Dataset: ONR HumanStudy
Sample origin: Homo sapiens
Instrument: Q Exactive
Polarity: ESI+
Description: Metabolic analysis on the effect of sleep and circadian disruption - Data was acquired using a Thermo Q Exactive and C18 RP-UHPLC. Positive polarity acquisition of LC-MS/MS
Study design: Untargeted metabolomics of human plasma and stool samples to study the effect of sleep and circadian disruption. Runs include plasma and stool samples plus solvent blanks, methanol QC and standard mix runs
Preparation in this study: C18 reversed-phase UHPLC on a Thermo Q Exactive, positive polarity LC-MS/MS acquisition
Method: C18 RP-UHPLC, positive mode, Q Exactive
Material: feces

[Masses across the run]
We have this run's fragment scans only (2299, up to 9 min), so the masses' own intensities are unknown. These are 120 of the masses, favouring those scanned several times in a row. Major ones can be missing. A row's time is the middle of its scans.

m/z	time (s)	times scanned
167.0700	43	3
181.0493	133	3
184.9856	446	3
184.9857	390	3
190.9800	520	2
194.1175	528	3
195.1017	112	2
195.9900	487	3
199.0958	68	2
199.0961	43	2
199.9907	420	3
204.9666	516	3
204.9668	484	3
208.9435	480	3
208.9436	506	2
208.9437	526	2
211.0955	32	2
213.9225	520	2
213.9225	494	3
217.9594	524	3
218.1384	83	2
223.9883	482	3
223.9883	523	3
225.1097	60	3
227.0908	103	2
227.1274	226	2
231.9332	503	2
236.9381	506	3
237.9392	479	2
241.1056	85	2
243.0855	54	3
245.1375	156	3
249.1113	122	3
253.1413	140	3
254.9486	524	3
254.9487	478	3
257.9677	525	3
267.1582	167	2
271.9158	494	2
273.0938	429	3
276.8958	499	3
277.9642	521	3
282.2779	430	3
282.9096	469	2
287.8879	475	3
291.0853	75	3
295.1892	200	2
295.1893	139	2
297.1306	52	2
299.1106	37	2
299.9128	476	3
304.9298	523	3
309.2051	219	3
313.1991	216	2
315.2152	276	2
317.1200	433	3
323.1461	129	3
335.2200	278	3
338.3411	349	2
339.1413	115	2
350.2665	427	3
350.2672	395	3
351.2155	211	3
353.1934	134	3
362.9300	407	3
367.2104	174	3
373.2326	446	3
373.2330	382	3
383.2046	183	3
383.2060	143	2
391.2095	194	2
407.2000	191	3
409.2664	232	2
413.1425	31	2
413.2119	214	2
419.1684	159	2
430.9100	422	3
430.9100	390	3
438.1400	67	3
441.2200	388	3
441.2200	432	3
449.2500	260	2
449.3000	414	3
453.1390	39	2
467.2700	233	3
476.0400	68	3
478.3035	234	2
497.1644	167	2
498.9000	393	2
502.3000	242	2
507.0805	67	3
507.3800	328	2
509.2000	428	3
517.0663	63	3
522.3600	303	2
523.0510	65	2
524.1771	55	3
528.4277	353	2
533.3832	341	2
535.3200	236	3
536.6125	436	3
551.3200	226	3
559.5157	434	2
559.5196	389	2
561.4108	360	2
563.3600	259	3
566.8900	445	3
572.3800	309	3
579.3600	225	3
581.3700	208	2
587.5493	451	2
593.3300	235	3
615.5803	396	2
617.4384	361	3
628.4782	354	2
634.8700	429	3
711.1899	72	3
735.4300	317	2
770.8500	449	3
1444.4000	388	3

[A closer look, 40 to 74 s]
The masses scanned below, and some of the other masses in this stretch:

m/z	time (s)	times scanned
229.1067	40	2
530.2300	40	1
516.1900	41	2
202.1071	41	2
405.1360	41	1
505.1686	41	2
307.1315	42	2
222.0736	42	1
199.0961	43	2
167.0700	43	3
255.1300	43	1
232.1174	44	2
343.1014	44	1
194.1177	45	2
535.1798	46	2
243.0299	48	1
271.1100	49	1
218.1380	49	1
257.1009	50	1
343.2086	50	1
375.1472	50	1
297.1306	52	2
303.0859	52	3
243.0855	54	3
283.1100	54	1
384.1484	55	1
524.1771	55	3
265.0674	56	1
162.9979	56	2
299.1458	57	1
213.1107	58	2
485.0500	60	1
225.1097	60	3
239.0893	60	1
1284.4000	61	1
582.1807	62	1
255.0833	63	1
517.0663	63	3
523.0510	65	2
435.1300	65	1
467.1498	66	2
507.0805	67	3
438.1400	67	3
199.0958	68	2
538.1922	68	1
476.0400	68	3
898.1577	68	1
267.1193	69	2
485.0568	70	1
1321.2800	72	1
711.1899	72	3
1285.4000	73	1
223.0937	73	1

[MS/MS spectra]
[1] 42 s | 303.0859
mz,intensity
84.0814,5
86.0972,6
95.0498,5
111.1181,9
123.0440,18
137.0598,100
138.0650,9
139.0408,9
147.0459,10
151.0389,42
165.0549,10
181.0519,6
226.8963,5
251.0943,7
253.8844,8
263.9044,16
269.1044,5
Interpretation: Likely formula C16H14O6 ([M+H]+, ion C16H15O6+). Confidence 0.91.
Peaks:
- m/z 165.0549 C9H9O3+
- m/z 151.0389 C8H7O3+
- m/z 137.0598 C8H9O2+
- m/z 123.0440 C7H7O2+
- m/z 95.0498 C6H7O+

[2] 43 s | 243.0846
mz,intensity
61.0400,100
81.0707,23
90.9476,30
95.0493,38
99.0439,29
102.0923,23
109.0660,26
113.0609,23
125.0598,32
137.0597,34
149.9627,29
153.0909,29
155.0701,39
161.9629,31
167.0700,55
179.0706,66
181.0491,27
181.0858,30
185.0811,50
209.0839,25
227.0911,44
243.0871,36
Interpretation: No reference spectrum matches. No confident formula. Fragments with one fitting formula: 113.0609 C6H9O2+, 81.0707 C6H9+.

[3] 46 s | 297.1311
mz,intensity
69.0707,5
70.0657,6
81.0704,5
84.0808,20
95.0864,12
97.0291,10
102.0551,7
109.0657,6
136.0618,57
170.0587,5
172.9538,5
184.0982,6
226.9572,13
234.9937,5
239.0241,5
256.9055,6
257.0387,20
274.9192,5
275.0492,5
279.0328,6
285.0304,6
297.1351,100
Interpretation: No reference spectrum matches. No confident formula. Fragments with one fitting formula: 109.0657 C7H9O+, 102.0551 C4H8NO2+, 97.0291 C5H5O2+, 95.0864 C7H11+, 84.0808 C5H10N+, 81.0704 C6H9+, 70.0657 C4H8N+, 69.0707 C5H9+.

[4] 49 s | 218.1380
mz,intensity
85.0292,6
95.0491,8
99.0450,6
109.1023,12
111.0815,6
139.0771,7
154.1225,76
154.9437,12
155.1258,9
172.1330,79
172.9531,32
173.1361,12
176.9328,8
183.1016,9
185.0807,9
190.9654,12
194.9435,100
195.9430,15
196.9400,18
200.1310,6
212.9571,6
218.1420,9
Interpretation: Composition C10H20NO4+; not identified further. This scan alone may not settle the call. Some main peaks are unassigned, so the spectrum may be mixed.

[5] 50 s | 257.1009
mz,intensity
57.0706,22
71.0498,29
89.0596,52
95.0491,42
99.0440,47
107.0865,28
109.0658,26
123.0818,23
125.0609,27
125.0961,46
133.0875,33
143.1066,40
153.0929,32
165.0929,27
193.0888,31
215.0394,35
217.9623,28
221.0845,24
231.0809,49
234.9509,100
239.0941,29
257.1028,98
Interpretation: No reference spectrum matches. No confident formula. Mass differences fit C6H10O5 to 95.0491. Fragments with one fitting formula: 107.0865 C8H11+, 89.0596 C4H9O2+, 71.0498 C4H7O+, 57.0706 C4H9+.

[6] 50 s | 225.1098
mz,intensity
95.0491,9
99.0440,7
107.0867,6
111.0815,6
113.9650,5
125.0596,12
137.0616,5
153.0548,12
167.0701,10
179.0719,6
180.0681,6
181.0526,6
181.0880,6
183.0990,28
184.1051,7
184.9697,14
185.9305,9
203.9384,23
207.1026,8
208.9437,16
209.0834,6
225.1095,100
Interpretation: Likely formula C10H18O4 ([M+Na]+, ion C10H18NaO4+).

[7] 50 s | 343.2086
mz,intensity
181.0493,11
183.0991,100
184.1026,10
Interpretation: Ion formula probably C16H32NaO6+. Confidence 0.85.
Peaks:
- m/z 183.0991 C8H16NaO3+

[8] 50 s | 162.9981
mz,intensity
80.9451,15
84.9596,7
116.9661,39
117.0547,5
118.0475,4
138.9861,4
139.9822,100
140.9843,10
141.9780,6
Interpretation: Reads as inorganic or metal-containing ion. Confidence 0.80.

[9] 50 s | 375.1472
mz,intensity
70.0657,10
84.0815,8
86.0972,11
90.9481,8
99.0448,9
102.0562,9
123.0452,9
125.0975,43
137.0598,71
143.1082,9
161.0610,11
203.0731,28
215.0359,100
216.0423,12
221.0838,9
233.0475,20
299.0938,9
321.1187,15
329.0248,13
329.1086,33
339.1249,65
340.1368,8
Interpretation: Ion formula probably C12H24N4NaO8+. Another ion of the same compound would help confirm this.

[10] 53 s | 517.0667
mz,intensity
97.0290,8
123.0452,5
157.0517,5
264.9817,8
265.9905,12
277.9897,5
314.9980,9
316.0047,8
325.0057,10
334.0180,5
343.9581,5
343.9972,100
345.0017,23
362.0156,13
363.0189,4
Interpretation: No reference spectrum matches. No confident formula. Fragments with one fitting formula: 123.0452 C7H7O2+, 97.0290 C5H5O2+.

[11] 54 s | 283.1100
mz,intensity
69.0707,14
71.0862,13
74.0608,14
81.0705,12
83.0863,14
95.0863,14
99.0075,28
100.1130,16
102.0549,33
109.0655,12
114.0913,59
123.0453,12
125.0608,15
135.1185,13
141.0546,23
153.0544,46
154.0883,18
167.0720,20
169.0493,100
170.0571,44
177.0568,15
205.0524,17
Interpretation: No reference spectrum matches. No confident formula. Fragments with one fitting formula: 125.0608 C7H9O2+, 109.0655 C7H9O+, 102.0549 C4H8NO2+, 100.1130 C6H14N+, 99.0075 C4H3O3+, 95.0863 C7H11+, 83.0863 C6H11+, 81.0705 C6H9+, 74.0608 C3H8NO+, 71.0862 C5H11+, 69.0707 C5H9+.

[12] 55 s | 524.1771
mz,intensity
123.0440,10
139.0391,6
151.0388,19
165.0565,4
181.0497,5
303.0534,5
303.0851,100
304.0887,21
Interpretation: Likely formula C24H26O12 ([M+NH4]+, ion C24H30NO12+). Confidence 0.90.
Peaks:
- m/z 303.0851 C16H15O6+
- m/z 303.0534 C8H15O12+
- m/z 181.0497 C9H9O4+
- m/z 151.0388 C8H7O3+
- m/z 139.0391 C7H7O3+
- m/z 123.0440 C7H7O2+

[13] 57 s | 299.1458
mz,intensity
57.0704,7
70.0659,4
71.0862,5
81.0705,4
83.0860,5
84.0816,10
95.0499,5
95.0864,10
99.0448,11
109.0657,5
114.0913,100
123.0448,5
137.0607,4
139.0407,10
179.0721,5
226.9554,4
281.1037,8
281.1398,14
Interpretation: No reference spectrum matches. No confident formula. Fragments with one fitting formula: 99.0448 C5H7O2+, 95.0864 C7H11+, 84.0816 C5H10N+, 57.0704 C4H9+.

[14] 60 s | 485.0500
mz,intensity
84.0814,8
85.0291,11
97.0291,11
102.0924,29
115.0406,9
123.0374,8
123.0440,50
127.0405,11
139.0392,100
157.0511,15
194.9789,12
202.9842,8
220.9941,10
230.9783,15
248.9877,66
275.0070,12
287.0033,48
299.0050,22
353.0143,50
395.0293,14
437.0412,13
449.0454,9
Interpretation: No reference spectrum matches. Ranked ion formulas (unconfirmed): C18H17N2O12S+, score 0.08. Fragments with one fitting formula: 102.0924 C5H12NO+, 97.0291 C5H5O2+, 85.0291 C4H5O2+, 84.0814 C5H10N+.

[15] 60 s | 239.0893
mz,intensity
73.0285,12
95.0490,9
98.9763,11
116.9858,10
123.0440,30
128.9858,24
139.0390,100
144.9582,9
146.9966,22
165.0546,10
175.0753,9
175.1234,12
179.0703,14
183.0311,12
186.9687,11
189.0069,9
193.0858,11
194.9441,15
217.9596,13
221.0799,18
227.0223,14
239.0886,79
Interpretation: Ion formula probably C10H16NaO5+. Confidence 0.56.
Peaks:
- m/z 239.0886 precursor
- m/z 221.0799 C10H14NaO4+ (H2O lost)
- m/z 179.0703 C10H11O3+
- m/z 165.0546 C9H9O3+
- m/z 139.0390 C7H7O3+
- m/z 123.0440 C7H7O2+
- m/z 95.0490 C6H7O+
- m/z 73.0285 C3H5O2+

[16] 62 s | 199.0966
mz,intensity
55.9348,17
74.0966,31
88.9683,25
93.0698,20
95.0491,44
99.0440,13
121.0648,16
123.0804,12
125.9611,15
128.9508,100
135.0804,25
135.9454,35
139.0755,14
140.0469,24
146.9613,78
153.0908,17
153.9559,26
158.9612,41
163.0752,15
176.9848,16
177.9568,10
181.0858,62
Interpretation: Likely formula C10H14O4 ([M+H]+, ion C10H15O4+). Some main peaks are unassigned, so the spectrum may be mixed.

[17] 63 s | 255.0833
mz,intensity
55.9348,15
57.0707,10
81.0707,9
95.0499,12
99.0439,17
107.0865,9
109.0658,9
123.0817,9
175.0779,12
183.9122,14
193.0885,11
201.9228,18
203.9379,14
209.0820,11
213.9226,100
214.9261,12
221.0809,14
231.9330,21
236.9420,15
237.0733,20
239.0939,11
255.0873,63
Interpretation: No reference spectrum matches. No confident formula. Mass differences fit H2O to 237.0733. Fragments with one fitting formula: 109.0658 C7H9O+, 95.0499 C6H7O+, 81.0707 C6H9+, 57.0707 C4H9+.

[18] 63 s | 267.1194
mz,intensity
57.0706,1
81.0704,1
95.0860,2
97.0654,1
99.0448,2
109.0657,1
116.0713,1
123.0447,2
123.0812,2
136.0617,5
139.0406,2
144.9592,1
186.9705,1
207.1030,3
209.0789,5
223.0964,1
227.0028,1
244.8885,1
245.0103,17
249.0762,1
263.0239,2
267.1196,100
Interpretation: Ion formula probably C12H20NaO5+.

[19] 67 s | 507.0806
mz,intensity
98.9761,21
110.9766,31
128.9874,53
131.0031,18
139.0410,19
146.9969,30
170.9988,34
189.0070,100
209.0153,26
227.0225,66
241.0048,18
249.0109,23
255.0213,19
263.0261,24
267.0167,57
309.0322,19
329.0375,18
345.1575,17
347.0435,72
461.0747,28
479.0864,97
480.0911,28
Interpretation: Reads as metal adduct ion. Confidence 0.75.

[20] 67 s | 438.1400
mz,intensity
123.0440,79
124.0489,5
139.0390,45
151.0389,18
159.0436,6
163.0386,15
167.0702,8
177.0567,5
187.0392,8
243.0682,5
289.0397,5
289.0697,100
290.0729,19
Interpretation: Likely formula C20H20O10 ([M+NH4]+, ion C20H24NO10+). Confidence 0.99. Class: Flavonoids.
Peaks:
- m/z 289.0697 C15H13O6+
- m/z 187.0392 C11H7O3+
- m/z 167.0702 C9H11O3+
- m/z 163.0386 C9H7O3+
- m/z 159.0436 C10H7O2+
- m/z 151.0389 C8H7O3+
- m/z 139.0390 C7H7O3+
- m/z 123.0440 C7H7O2+

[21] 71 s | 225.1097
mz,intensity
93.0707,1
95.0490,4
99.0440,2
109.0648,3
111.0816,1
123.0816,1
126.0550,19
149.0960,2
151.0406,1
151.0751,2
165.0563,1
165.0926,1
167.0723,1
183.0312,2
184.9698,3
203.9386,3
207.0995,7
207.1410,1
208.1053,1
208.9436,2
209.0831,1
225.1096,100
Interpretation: Ion formula probably C10H18NaO4+. This scan alone may not settle the call.

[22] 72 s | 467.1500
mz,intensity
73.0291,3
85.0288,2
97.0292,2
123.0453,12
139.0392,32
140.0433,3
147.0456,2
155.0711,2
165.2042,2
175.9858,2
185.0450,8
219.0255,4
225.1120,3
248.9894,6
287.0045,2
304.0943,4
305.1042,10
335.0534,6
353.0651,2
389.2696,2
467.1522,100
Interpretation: Ion formula probably C20H28NaO11+. Another ion of the same compound would help confirm this. Confidence 0.70.
Peaks:
- m/z 467.1522 precursor
- m/z 305.1042 C16H17O6+
- m/z 287.0045 C10H7O10+
- m/z 248.9894 C7H5O10+
- m/z 225.1120 C12H17O4+
- m/z 219.0255 C9H8NaO5+
- m/z 185.0450 C8H9O5+
- m/z 155.0711 C8H11O3+
- m/z 139.0392 C7H7O3+
- m/z 97.0292 C5H5O2+
- m/z 85.0288 C4H5O2+
- m/z 73.0291 C3H5O2+

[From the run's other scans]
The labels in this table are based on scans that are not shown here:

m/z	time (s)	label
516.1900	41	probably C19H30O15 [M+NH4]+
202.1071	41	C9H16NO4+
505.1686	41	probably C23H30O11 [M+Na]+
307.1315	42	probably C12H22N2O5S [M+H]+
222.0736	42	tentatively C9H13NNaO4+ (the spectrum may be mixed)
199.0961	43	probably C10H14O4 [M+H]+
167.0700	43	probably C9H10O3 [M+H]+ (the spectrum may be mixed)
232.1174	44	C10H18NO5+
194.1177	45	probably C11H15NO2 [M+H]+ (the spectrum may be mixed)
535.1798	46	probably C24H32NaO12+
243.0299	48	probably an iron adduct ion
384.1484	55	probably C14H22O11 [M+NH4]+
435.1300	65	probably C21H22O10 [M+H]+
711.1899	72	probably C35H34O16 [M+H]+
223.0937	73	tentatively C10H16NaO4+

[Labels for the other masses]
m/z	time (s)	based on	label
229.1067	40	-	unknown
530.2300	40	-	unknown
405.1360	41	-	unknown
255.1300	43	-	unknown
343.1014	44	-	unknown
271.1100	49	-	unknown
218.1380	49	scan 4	probably C10H20NO4+ (the spectrum may be mixed)
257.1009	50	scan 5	unknown
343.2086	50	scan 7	tentatively C16H32NaO6+
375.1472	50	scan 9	tentatively C12H24N4NaO8+
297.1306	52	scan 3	unknown
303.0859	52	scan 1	probably C16H14O6 [M+H]+
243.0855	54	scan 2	unknown
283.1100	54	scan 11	unknown
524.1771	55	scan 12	probably C24H26O12 [M+NH4]+
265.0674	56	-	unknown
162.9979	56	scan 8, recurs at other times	probably an inorganic or metal-containing ion (perhaps background, or a peak's tail)
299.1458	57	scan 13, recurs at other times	unknown (perhaps background, or a peak's tail)
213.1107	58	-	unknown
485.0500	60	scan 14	unknown
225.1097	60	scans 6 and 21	probably C10H18O4 [M+Na]+
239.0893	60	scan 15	tentatively C10H16NaO5+
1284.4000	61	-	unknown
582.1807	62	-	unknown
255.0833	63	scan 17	unknown
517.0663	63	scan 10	unknown
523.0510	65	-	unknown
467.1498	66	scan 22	tentatively C20H28NaO11+
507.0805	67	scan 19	probably a metal adduct ion
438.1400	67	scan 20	probably C20H20O10 [M+NH4]+
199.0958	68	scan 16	probably C10H14O4 [M+H]+ (the spectrum may be mixed)
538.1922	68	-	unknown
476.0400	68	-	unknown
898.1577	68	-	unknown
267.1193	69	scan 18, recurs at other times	tentatively C12H20NaO5+ (perhaps background, or a peak's tail)
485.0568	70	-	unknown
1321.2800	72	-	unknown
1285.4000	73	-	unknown